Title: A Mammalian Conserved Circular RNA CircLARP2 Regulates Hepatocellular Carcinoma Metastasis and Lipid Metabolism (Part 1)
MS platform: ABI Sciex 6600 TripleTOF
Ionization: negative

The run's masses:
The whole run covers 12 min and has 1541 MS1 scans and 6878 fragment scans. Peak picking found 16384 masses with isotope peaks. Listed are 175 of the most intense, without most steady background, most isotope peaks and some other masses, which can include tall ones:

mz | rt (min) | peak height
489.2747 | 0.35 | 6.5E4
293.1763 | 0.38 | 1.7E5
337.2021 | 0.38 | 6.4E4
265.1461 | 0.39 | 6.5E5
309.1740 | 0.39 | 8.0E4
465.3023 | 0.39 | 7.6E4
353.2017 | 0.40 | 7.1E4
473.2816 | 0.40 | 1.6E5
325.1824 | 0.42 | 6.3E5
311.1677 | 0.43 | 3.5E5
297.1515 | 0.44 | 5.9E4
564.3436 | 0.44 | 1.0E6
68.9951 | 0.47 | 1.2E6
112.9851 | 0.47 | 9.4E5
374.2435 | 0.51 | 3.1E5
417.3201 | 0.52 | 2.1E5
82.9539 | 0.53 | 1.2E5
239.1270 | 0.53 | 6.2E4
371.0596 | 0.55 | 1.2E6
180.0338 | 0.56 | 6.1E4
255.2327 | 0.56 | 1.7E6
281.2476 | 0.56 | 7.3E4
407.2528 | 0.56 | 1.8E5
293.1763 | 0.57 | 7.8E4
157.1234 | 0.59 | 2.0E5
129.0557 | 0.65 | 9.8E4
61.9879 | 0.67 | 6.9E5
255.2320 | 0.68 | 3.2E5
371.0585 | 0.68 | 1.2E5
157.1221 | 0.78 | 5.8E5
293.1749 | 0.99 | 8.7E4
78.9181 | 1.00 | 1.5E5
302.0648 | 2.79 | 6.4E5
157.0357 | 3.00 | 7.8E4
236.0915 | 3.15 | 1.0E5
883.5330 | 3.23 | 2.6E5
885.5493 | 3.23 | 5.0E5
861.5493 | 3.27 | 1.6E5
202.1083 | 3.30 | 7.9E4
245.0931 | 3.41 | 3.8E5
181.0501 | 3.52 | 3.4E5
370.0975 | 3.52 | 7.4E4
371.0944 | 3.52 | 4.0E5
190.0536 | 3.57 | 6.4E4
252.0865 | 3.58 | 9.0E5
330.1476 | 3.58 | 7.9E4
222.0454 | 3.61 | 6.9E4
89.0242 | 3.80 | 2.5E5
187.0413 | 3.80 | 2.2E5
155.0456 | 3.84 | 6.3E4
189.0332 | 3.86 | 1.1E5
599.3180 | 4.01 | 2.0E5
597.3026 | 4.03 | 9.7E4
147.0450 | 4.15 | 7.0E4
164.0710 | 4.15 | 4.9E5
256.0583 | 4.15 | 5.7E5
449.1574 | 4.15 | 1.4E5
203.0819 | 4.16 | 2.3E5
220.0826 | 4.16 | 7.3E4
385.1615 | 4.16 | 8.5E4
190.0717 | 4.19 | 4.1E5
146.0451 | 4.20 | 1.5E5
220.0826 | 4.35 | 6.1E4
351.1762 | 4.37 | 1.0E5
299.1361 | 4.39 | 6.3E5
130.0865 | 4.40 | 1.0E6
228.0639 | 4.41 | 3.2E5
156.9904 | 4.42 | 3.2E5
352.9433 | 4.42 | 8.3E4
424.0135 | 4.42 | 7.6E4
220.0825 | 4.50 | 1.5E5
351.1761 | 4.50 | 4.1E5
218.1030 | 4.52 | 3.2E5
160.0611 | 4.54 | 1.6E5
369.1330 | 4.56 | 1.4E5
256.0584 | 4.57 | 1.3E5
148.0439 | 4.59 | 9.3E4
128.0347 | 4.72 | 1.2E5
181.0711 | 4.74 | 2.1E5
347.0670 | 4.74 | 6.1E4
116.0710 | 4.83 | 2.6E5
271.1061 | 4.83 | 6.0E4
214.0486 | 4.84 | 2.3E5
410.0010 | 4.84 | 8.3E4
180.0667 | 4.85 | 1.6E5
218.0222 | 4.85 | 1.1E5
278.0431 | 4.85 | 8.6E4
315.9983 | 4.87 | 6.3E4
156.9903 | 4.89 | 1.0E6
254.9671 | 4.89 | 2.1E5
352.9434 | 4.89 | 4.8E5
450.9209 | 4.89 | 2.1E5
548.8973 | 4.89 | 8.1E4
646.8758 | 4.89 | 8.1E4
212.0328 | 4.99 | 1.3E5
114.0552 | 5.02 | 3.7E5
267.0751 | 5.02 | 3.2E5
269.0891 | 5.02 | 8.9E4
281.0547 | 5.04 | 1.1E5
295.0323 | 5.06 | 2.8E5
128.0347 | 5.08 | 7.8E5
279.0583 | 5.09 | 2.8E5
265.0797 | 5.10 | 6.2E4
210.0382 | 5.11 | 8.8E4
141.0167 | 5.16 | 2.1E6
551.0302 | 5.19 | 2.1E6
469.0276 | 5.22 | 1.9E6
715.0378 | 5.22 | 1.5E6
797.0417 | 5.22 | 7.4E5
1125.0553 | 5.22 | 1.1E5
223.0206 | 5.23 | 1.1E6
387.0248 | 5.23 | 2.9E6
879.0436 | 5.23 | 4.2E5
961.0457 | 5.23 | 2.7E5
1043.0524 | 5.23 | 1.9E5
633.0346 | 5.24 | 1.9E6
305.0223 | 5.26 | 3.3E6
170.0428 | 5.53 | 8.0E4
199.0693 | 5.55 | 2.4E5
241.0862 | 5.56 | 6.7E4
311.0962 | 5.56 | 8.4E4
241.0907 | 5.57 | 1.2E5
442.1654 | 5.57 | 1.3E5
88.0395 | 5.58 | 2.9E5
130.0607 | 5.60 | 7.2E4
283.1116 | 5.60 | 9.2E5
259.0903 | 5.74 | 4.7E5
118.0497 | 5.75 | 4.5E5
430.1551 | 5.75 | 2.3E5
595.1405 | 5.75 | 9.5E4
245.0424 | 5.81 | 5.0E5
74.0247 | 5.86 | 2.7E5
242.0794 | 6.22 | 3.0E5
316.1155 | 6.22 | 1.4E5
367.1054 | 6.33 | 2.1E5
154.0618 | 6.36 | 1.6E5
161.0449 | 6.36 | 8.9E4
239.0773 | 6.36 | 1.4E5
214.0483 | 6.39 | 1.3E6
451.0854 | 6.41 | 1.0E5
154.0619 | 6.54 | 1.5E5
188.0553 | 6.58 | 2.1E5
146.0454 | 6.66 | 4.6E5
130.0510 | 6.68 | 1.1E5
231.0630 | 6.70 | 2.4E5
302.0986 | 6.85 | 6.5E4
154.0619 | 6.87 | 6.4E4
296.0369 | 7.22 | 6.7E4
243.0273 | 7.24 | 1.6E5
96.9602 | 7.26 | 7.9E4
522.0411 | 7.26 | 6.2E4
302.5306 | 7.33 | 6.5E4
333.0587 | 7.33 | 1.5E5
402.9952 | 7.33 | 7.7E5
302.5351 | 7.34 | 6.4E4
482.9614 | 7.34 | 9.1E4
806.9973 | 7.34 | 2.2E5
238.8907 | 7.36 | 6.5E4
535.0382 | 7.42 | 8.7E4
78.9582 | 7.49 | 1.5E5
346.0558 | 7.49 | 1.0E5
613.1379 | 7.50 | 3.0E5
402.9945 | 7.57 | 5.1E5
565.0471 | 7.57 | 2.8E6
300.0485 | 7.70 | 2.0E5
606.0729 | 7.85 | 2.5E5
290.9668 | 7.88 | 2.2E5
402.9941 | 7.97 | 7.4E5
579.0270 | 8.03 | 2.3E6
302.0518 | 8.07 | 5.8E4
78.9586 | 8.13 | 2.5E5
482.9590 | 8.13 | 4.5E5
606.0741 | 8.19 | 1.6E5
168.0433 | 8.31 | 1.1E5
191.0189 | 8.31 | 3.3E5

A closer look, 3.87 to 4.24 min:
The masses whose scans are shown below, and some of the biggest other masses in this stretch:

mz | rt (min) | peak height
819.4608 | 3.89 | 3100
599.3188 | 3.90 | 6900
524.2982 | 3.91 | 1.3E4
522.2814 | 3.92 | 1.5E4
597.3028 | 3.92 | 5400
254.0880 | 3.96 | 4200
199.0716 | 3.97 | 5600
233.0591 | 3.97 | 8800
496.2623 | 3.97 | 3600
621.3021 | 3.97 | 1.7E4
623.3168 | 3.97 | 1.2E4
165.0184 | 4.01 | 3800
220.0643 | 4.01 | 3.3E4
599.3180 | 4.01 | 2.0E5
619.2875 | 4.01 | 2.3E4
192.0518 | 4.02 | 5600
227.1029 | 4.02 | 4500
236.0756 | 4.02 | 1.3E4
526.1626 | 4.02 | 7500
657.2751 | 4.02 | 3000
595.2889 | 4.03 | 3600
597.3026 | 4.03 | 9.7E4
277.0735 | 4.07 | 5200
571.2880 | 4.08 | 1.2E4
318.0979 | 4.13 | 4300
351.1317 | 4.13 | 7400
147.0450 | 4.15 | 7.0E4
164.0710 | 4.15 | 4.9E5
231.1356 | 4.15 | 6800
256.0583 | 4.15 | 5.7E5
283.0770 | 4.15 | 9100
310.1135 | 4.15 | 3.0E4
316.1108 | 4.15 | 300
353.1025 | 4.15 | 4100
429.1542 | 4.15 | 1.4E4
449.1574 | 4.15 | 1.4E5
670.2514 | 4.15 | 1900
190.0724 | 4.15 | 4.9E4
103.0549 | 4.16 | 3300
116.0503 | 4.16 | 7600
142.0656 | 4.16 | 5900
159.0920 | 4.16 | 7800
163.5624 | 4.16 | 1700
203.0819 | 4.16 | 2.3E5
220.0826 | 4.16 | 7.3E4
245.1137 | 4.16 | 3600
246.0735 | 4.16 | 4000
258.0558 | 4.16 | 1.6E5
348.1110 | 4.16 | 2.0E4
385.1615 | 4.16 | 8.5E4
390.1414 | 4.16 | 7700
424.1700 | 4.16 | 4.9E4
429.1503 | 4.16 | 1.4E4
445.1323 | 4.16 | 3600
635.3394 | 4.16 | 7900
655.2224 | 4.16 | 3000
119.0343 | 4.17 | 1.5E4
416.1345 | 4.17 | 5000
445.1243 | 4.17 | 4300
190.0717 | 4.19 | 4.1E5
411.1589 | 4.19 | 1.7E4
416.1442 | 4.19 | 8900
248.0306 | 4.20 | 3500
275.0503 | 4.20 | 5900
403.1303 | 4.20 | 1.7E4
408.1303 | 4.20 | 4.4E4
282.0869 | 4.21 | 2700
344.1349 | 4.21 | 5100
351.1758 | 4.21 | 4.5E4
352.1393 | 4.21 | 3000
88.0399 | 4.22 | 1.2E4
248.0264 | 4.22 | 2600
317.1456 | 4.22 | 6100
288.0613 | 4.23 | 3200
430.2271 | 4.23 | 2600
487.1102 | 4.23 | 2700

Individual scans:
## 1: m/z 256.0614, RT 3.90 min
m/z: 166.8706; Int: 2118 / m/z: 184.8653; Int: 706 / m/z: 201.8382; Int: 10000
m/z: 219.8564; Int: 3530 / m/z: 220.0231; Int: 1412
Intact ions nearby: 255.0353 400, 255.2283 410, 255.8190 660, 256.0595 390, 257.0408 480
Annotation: Ion formula C8H15ClNO6-; adduct and structure open. A better scan would help confirm this. Much of the strong signal is not assigned to this ion. The spectrum may be mixed.

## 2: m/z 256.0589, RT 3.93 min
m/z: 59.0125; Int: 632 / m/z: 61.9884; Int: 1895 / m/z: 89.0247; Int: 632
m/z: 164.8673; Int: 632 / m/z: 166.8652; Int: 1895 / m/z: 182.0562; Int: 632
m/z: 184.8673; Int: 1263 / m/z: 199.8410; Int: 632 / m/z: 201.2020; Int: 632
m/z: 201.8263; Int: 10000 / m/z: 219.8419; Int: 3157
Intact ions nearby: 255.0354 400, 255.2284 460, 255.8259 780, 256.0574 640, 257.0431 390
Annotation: Best ion formula, uncertain: C8H15ClNO6-. A better scan would help confirm this. Much of the strong signal is not assigned to this ion. The spectrum may be mixed.

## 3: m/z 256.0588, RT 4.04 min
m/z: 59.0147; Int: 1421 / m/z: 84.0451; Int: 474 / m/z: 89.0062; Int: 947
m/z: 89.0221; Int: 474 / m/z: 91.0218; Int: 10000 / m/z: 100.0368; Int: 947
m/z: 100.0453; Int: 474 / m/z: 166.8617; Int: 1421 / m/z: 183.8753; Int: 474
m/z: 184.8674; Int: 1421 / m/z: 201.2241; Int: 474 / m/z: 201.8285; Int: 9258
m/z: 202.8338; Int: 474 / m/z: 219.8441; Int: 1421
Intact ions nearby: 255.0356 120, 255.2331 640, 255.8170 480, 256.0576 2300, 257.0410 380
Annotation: Best ion formula, uncertain: C8H15ClNO6-. This ion alone may not settle the call. Much of the strong signal is not assigned to this ion.

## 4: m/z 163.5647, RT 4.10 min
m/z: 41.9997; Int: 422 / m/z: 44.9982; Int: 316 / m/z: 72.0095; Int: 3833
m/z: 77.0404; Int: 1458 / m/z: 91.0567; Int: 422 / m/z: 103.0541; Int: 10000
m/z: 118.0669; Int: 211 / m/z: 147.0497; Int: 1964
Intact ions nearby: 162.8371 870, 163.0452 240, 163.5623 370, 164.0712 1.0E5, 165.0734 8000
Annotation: Unknown. The spectrum may be mixed.

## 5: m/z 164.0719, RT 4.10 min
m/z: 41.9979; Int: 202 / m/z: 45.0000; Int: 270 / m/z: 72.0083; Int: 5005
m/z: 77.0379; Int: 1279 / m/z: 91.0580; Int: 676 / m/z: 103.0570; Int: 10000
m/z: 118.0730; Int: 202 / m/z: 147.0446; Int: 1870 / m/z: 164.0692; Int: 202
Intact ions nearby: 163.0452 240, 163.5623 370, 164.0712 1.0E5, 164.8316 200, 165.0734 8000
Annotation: Ion formula C9H10NO2-; adduct and structure open. A better scan would help confirm this. Much of the strong signal is not assigned to this ion.

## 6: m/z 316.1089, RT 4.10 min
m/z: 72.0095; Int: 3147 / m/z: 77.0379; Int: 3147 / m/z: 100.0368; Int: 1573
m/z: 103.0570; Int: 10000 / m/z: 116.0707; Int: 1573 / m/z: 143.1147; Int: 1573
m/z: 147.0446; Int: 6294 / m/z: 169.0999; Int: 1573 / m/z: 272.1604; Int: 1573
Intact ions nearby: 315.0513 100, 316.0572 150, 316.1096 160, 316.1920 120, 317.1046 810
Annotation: Fragments with one fitting formula: 116.0707 C5H10NO2-, 72.0095 C2H2NO2-. The spectrum may be mixed.

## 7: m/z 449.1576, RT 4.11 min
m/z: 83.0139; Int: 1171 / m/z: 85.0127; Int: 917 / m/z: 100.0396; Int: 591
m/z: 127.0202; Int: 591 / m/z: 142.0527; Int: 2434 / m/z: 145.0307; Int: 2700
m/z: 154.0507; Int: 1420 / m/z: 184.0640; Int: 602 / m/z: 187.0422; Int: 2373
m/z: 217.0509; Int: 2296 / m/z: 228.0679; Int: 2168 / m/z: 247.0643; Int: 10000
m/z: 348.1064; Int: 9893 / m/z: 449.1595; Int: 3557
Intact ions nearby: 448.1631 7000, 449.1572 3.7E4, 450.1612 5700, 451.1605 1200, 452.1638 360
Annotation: Fragments with one fitting formula: 83.0139 C4H3O2-. Formula candidates: C18H29N2O9S- 0.26.

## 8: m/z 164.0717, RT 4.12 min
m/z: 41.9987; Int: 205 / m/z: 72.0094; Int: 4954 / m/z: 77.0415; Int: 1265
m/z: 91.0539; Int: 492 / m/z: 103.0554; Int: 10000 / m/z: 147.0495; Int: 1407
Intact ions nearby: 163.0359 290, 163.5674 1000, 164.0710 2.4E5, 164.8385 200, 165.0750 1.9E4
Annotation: Ion formula C9H10NO2-; adduct and structure open. Confidence 1.00.
Peaks:
103.0554 C8H7-
91.0539 C7H7-
72.0094 C2H2NO2-

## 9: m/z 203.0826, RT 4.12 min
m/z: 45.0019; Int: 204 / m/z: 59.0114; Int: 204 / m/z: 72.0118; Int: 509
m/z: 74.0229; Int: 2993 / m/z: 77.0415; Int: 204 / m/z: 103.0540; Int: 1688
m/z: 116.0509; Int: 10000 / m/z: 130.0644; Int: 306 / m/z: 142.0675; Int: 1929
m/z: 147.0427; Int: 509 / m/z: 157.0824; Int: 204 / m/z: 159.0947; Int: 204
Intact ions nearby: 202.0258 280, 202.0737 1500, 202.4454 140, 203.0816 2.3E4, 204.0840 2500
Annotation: Putatively Tryptophan (C11H12N2O2, [M-H]-): NC(Cc1c[nH]c2ccccc12)C(=O)O.
Peaks:
142.0675 C10H8N-
116.0509 C8H6N- (piece *c1c[nH]c2ccccc12)

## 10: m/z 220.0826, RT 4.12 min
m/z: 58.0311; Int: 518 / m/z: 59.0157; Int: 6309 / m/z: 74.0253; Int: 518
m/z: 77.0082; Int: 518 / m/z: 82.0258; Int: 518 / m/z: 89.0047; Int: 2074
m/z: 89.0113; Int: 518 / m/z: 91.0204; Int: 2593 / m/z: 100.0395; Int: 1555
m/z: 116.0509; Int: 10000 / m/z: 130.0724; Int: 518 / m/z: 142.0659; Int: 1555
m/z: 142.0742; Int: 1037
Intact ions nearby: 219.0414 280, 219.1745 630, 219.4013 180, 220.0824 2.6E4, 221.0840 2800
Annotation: This mass peaks at the same time as that of scan 1, and the two masses fit one molecule, C8H15NO6, as [M+Cl]- there and [M-H]- here. That would make the ion C8H14NO6-.

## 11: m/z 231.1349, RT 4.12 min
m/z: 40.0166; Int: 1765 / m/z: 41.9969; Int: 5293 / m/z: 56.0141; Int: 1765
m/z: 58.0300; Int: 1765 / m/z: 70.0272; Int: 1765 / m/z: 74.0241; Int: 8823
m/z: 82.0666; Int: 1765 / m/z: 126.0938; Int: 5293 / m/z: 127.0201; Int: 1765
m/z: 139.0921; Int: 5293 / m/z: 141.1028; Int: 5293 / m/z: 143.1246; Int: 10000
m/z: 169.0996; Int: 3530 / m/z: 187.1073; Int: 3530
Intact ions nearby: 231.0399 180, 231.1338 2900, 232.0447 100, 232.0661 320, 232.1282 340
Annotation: Best ion formula, uncertain: C10H19N2O4-. A better scan would help confirm this. Confidence 0.77.
Peaks:
187.1073 C8H15N2O3-
169.0996 C8H13N2O2-
141.1028 C7H13N2O-
126.0938 C7H12NO-
82.0666 C5H8N-
74.0241 C2H4NO2-
58.0300 C2H4NO-
56.0141 C2H2NO-

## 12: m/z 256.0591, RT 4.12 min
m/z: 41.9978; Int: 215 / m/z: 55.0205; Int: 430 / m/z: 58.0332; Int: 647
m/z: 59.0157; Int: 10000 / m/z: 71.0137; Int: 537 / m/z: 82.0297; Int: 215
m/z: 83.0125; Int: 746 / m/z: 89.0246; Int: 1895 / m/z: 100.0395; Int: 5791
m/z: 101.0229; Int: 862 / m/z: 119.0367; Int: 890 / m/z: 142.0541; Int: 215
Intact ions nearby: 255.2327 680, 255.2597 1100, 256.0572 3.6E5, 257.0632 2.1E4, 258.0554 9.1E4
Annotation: C8H15ClNO6-; most likely C8H15NO6 as [M+Cl]-. No structure assigned. Much of the strong signal is not assigned to this ion.

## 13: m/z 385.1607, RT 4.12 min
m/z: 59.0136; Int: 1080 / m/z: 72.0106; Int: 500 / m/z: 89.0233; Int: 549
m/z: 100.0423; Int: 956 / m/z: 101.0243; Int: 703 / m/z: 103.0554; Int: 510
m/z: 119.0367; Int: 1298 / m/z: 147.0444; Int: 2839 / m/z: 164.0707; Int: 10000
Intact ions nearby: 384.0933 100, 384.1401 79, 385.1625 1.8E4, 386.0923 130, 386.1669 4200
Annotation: Best ion formula, uncertain: C17H25N2O8-. Confidence 0.59.
Peaks:
164.0707 C9H10NO2-
147.0444 C9H7O2-
103.0554 C8H7-
101.0243 C4H5O3-
89.0233 C3H5O3-
72.0106 C2H2NO2-
59.0136 C2H3O2-

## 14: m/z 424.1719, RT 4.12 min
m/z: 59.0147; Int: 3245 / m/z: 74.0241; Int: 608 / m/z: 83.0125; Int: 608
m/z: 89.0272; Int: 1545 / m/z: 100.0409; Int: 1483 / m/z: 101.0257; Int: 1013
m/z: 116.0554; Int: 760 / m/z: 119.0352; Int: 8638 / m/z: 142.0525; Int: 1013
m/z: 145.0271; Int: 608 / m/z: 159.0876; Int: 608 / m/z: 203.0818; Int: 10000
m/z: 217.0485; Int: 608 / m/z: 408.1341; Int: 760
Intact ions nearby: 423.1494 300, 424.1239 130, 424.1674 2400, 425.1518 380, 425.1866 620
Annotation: Best ion formula, uncertain: C19H26N3O8-. Confidence 0.67.
Peaks:
203.0818 C11H11N2O2-
142.0525 C6H8NO3-
119.0352 C4H7O4-
101.0257 C4H5O3-
100.0409 C4H6NO2-
74.0241 C2H4NO2-
59.0147 C2H3O2-

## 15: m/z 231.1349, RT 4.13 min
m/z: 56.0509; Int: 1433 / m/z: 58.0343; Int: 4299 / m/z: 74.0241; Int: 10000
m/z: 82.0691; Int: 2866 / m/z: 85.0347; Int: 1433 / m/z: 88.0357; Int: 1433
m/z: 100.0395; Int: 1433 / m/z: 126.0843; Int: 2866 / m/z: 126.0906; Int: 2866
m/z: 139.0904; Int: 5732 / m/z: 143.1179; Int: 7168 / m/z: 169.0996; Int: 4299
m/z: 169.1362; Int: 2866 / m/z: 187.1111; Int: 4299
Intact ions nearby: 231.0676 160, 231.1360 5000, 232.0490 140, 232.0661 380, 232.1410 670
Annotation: Best ion formula, uncertain: C10H19N2O4-. A better scan would help confirm this. Much of the strong signal is not assigned to this ion.

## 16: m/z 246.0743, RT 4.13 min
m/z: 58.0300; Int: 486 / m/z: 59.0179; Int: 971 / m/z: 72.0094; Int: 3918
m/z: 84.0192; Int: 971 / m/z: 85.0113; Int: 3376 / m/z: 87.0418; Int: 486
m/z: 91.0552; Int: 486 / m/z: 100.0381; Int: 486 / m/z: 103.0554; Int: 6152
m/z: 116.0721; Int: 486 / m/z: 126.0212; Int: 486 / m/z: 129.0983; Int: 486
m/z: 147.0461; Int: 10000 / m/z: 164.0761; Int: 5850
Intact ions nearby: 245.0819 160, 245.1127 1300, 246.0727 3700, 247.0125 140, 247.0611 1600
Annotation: Elutes with scan 5, and the two masses fit one molecule, C9H11NO2, as [M-H]- there and [M-H+CH3COONa]- here. From this scan alone: Fragments with one fitting formula: 103.0554 C8H7-, 72.0094 C2H2NO2-.

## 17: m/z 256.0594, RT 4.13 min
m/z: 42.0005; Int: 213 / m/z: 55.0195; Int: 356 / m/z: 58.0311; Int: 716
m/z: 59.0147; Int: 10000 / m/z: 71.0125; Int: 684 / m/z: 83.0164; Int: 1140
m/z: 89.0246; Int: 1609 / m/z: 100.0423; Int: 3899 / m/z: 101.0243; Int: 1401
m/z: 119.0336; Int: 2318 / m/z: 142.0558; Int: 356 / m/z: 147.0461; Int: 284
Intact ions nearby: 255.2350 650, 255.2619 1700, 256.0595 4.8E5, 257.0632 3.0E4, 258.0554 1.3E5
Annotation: C8H15ClNO6-; most likely C8H15NO6 as [M+Cl]-. No structure assigned. Confidence 0.73. Likely class: Organooxygen compounds.
Peaks:
119.0336 C4H7O4-
101.0243 C4H5O3-
89.0246 C3H5O3-
71.0125 C3H3O2-
59.0147 C2H3O2-
58.0311 C2H4NO-

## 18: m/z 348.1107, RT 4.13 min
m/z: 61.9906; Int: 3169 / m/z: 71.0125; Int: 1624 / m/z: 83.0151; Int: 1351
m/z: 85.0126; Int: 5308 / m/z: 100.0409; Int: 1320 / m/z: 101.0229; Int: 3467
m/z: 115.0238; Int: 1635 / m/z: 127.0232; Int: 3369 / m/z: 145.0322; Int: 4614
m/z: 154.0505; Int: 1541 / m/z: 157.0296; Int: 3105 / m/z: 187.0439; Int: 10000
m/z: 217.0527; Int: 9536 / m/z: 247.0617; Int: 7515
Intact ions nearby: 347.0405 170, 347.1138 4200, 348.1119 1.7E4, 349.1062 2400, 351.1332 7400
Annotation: Losses from the precursor: C8H13NO5 to 145.0322. Fragments with one fitting formula: 100.0409 C4H6NO2-, 83.0151 C4H3O2-, 71.0125 C3H3O2-. Formula candidates: C14H22NO7S- 0.42.

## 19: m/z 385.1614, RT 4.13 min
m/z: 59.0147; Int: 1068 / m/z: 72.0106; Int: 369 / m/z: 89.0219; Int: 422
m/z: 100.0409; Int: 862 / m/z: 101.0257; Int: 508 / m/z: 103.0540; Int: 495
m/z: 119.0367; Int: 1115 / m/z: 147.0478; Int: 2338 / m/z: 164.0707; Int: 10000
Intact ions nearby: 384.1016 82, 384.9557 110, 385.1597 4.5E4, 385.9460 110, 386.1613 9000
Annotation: Best ion formula, uncertain: C17H25N2O8-. Confidence 0.59.
Peaks:
164.0707 C9H10NO2-
103.0540 C8H7-
101.0257 C4H5O3-
100.0409 C4H6NO2-
59.0147 C2H3O2-

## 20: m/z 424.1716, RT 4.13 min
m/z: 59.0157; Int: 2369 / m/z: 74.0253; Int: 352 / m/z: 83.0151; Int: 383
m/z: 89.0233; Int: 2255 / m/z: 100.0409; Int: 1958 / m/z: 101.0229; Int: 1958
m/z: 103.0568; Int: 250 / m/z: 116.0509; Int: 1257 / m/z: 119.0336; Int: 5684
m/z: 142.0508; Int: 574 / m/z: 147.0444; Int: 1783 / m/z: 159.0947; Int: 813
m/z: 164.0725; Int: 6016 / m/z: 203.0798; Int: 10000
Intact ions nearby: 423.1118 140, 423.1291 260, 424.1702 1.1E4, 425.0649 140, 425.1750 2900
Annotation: Best ion formula, uncertain: C19H26N3O8-. Confidence 0.67.
Peaks:
164.0725 C9H10NO2-
147.0444 C9H7O2-
142.0508 C6H8NO3-
116.0509 C8H6N-
100.0409 C4H6NO2-

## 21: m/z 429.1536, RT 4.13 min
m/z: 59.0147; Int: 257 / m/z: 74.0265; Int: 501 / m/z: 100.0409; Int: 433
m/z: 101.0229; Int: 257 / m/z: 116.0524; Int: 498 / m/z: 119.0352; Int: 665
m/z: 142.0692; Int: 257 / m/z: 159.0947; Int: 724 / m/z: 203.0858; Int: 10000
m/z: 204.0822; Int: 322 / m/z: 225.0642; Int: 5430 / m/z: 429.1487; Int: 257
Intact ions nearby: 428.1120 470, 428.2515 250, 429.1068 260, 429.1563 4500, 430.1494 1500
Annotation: Elutes with scan 9, and together they fit one molecule, C11H12N2O2, as [M-H]- there and [2M+Na-2H]- here. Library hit: Tryptophan; C11H12N2O2; [2M+Na-2H]-; c1ccc2c(CC(N)C(=O)O)c[nH]c2c1.

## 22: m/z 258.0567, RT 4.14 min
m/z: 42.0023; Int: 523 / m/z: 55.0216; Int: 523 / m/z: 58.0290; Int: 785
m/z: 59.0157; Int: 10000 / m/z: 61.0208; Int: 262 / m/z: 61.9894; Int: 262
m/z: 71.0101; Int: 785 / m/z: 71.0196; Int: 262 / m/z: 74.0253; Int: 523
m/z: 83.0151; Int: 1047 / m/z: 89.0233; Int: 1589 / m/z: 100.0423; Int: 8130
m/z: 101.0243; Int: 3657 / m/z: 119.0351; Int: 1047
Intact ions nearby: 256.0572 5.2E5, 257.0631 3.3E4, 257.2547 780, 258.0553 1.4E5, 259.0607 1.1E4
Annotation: Best ion formula, uncertain: C8H15ClNO6-. The selected precursor is its M+2 isotope peak.

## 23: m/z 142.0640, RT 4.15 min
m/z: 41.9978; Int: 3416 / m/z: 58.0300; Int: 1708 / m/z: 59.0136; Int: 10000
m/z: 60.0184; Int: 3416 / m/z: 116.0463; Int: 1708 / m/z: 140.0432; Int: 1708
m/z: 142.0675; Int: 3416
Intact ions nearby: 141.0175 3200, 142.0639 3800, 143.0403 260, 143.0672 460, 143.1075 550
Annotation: Fragments with one fitting formula: 58.0300 C2H4NO-.

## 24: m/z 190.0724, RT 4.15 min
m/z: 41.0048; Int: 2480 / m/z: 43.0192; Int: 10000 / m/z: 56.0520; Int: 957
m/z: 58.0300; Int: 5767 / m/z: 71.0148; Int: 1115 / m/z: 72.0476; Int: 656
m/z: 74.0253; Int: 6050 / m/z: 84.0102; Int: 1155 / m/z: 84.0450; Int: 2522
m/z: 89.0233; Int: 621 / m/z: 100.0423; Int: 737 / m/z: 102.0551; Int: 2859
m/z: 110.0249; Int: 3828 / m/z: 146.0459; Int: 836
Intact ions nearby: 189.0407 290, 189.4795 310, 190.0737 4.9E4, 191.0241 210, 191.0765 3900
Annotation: C7H12NO5-; most likely C7H13NO5 as [M-H]-. No structure assigned. Confidence 0.77.
Ranked candidates for C7H13NO5 [M-H]-:
N-lactoylthreonine, CC(O)C(=O)NC(C(=O)O)C(C)O 0.21
other 0.79
Peaks:
146.0459 C5H8NO4-
110.0249 C5H4NO2-
102.0551 C4H8NO2-
89.0233 C3H5O3-
84.0450 C4H6NO-
84.0102 C3H2NO2-
74.0253 C2H4NO2-
71.0148 C3H3O2-
58.0300 C2H4NO-
56.0520 C3H6N-
43.0192 C2H3O-
41.0048 C2HO-

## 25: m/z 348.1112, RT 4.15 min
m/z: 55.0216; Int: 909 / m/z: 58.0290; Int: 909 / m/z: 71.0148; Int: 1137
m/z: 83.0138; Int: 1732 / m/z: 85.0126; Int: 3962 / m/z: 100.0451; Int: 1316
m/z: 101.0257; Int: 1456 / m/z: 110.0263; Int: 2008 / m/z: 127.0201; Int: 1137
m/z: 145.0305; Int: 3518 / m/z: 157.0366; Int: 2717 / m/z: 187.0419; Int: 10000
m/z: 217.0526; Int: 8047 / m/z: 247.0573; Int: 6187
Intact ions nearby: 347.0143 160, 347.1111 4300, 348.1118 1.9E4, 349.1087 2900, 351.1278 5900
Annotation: Losses from the precursor: C8H13NO5 to 145.0305. Fragments with one fitting formula: 71.0148 C3H3O2-, 58.0290 C2H4NO-.

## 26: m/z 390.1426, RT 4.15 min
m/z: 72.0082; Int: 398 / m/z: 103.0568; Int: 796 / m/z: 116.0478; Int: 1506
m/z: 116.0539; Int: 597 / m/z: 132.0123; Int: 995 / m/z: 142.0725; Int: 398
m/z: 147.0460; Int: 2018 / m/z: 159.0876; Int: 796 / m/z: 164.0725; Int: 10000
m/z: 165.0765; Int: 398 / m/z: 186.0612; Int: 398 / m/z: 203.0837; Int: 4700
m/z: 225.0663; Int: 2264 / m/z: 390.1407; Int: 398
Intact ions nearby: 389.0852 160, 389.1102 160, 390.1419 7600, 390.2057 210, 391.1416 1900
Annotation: Ion formula C16H24NO10-; adduct and structure open. This ion alone may not settle the call. Confidence 0.94.
Peaks:
390.1407 C16H24NO10- (precursor)
164.0725 C9H10NO2-
147.0460 C9H7O2-
103.0568 C8H7-

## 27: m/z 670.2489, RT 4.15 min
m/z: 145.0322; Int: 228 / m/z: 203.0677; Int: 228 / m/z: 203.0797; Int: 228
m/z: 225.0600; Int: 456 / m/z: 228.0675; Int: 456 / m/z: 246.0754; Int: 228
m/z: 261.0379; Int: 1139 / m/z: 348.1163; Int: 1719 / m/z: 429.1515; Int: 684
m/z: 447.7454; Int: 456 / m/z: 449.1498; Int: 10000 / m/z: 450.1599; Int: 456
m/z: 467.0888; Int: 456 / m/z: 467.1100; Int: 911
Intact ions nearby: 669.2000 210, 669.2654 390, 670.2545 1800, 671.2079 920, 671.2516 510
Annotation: Formula candidates: C34H40NO13- 0.35.

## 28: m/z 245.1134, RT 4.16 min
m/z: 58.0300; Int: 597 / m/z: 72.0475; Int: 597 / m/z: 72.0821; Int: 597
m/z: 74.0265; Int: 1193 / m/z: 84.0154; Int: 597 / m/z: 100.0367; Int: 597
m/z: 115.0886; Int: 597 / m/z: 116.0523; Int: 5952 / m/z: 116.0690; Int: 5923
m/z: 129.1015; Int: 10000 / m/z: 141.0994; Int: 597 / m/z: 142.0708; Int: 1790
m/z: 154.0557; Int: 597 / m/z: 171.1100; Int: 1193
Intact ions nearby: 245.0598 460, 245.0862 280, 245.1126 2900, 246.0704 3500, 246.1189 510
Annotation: Losses from the precursor: C5H7NO3 to 116.0690. Fragments with one fitting formula: 115.0886 C5H11N2O-, 72.0821 C4H10N-, 58.0300 C2H4NO-.

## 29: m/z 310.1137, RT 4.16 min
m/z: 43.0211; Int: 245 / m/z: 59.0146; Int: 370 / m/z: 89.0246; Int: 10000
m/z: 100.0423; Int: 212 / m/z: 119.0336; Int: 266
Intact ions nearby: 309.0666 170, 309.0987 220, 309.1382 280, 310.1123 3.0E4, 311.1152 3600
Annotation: Best ion formula, uncertain: C11H20NO9-. Confidence 0.70.
Peaks:
89.0246 C3H5O3-

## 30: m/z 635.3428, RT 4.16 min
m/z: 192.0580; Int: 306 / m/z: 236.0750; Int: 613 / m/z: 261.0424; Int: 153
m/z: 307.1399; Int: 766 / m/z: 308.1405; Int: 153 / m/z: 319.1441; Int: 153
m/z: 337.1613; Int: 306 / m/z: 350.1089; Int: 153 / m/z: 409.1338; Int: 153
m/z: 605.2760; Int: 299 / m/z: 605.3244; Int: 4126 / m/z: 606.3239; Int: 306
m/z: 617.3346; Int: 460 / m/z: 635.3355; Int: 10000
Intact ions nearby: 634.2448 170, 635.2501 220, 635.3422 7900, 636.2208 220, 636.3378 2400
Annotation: Losses from the precursor: H2O to 617.3346. Formula candidates: C36H45F2N4O4- 0.90. If right, neutral C36H46F2N4O4, [M-H]-.

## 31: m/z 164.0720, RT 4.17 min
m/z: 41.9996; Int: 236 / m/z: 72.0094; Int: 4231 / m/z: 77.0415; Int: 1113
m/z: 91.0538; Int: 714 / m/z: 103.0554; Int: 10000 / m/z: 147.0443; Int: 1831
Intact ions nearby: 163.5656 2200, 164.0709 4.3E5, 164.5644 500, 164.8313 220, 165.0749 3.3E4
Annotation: Ion formula C9H10NO2-; adduct and structure open. Confidence 1.00.
Peaks:
147.0443 C9H7O2-
103.0554 C8H7-
91.0538 C7H7-
72.0094 C2H2NO2-

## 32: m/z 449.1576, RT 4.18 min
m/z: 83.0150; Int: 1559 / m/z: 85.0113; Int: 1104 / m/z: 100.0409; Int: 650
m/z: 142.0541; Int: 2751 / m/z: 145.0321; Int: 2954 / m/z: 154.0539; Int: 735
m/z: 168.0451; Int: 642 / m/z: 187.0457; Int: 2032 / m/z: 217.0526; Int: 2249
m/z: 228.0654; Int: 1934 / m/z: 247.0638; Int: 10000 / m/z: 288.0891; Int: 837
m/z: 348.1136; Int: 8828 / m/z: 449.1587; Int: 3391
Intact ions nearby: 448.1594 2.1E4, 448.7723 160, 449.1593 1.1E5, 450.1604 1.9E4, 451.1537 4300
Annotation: Fragments with one fitting formula: 100.0409 C4H6NO2-, 83.0150 C4H3O2-. Formula candidates: C18H29N2O9S- 0.27.

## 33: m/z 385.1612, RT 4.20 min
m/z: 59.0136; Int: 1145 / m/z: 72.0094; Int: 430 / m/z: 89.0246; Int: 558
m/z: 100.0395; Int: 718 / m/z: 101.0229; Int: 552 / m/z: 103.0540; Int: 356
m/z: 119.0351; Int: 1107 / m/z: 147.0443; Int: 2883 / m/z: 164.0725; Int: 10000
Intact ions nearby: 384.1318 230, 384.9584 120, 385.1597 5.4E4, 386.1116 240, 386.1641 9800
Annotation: Best ion formula, uncertain: C17H25N2O8-. Confidence 0.59.
Peaks:
164.0725 C9H10NO2-
147.0443 C9H7O2-
119.0351 C4H7O4-
101.0229 C4H5O3-
100.0395 C4H6NO2-
89.0246 C3H5O3-
72.0094 C2H2NO2-
59.0136 C2H3O2-

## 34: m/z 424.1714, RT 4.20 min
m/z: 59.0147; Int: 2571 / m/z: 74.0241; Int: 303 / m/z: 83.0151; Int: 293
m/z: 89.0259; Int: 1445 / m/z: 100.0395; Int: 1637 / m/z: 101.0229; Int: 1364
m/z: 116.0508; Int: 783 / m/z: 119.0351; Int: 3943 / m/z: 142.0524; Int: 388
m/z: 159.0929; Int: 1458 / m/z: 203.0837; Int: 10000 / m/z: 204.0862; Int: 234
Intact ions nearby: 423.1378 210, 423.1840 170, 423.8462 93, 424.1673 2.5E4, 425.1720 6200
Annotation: Best ion formula, uncertain: C19H26N3O8-. Confidence 0.67.
Peaks:
203.0837 C11H11N2O2-
159.0929 C10H11N2-
119.0351 C4H7O4-
116.0508 C8H6N-
100.0395 C4H6NO2-
89.0259 C3H5O3-
59.0147 C2H3O2-

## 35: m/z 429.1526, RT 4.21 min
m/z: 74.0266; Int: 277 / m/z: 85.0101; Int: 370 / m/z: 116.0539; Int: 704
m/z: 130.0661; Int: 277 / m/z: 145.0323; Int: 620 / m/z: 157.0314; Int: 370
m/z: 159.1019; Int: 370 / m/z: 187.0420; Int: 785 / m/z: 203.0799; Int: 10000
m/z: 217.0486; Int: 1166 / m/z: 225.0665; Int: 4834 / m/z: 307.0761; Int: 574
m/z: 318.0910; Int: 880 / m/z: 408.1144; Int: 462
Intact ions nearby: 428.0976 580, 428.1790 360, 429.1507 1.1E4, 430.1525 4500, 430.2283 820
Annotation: Appears at about the same time as scan 9, and the two masses fit one molecule, C11H12N2O2, as [M-H]- there and [2M+Na-2H]- here. Going by this scan only: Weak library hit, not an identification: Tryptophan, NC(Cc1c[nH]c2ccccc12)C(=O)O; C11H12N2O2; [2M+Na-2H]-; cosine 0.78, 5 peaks.

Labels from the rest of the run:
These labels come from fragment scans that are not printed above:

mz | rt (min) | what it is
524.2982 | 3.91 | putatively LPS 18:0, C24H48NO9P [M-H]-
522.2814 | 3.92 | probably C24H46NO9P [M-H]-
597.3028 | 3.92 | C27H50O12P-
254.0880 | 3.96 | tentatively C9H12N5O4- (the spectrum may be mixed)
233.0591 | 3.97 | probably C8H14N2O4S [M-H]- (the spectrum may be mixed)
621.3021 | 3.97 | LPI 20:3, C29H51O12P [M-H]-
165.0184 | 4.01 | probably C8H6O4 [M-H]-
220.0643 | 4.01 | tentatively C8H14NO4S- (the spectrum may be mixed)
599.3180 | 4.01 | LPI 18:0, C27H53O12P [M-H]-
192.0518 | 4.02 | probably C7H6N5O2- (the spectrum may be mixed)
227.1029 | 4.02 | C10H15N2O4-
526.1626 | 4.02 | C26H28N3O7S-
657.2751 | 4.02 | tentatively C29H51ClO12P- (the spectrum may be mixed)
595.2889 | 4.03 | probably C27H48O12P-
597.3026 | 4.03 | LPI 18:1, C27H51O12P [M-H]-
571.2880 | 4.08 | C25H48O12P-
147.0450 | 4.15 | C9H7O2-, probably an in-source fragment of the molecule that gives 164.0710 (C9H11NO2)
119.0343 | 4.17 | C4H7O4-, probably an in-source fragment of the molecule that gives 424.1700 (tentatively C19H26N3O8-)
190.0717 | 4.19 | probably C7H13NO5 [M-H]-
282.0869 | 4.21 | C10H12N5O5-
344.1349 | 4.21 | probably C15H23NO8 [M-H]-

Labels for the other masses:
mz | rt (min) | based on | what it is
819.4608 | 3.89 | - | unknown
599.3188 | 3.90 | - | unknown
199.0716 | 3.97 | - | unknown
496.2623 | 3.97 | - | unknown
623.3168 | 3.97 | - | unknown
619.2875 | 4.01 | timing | probably [M+Na-2H]- of the molecule that gives 597.3026 (LPI 18:1)
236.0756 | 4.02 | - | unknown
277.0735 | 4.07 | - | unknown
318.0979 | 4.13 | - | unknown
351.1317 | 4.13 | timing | probably [2M+Na-2H]- of the molecule that gives 164.0710 (C9H11NO2)
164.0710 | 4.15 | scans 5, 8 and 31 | probably C9H10NO2- (the spectrum may be mixed), which with 246.0735, 351.1317 and 147.0450 fits [M-H]- of C9H11NO2
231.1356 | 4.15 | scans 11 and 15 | tentatively C10H19N2O4-
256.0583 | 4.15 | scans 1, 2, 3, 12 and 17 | probably C8H15NO6 [M+Cl]- (the spectrum may be mixed)
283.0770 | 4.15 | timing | probably [M+NO3]- of the molecule that gives 256.0583 (C8H15NO6)
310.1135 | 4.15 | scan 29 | tentatively C11H20NO9-
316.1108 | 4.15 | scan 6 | unknown
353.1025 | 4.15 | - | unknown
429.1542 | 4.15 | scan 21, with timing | probably [2M+Na-2H]- of the molecule that gives 203.0819 (putatively Tryptophan)
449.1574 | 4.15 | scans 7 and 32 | unknown
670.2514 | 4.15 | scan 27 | unknown
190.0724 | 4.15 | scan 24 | probably C7H13NO5 [M-H]-
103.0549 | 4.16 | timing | probably an in-source fragment of the molecule that gives 203.0819 (putatively Tryptophan)
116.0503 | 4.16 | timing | probably an in-source fragment of the molecule that gives 203.0819 (putatively Tryptophan)
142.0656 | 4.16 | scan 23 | unknown
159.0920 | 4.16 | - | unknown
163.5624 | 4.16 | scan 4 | unknown
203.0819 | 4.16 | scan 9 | putatively Tryptophan, C11H12N2O2 [M-H]-
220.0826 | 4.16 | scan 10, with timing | probably [M-H]- of the molecule that gives 256.0583 (C8H15NO6)
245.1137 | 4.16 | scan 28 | unknown
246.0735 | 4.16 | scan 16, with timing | probably [M-H+CH3COONa]- of the molecule that gives 164.0710 (C9H11NO2)
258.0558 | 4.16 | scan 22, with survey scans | probably an isotope peak of 256.0583
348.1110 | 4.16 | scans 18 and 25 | unknown
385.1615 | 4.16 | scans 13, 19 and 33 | tentatively C17H25N2O8-
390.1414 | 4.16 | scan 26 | probably C16H24NO10-
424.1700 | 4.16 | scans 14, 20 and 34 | tentatively C19H26N3O8-
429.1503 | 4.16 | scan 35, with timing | probably [2M+Na-2H]- of the molecule that gives 203.0819 (putatively Tryptophan)
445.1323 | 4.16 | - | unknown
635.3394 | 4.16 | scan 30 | unknown
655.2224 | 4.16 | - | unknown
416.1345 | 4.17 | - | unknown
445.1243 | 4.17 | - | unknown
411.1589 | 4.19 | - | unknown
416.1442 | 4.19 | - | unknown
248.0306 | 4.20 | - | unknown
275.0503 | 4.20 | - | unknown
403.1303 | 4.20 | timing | probably [2M+Na-2H]- of the molecule that gives 190.0717 (C7H13NO5)
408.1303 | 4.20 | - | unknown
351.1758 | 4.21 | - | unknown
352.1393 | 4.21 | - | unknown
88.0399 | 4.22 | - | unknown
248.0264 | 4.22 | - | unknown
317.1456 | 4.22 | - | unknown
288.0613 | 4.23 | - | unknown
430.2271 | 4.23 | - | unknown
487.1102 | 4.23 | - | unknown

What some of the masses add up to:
- At 4.03 min, 2 masses probably come from one molecule, LPI 18:1 (C27H51O12P): 597.3026 [M-H]- and 619.2875 [M+Na-2H]-.
- At 4.15 min, 3 masses probably come from one molecule, C8H15NO6: 256.0583 [M+Cl]-, 220.0826 [M-H]- and 283.0770 [M+NO3]-.
- At 4.15 min, 4 masses probably come from one molecule, C9H11NO2: 164.0710 [M-H]-, 246.0735 [M-H+CH3COONa]-, 351.1317 [2M+Na-2H]- and 147.0450 fragment.
- At 4.16 min, 5 masses probably come from one molecule, putatively Tryptophan (C11H12N2O2): 203.0819 [M-H]-, 429.1503 [2M+Na-2H]-, 429.1542 [2M+Na-2H]-, 103.0549 fragment and 116.0503 fragment.
- At 4.19 min, 2 masses probably come from one molecule, C7H13NO5: 190.0717 [M-H]- and 403.1303 [2M+Na-2H]-.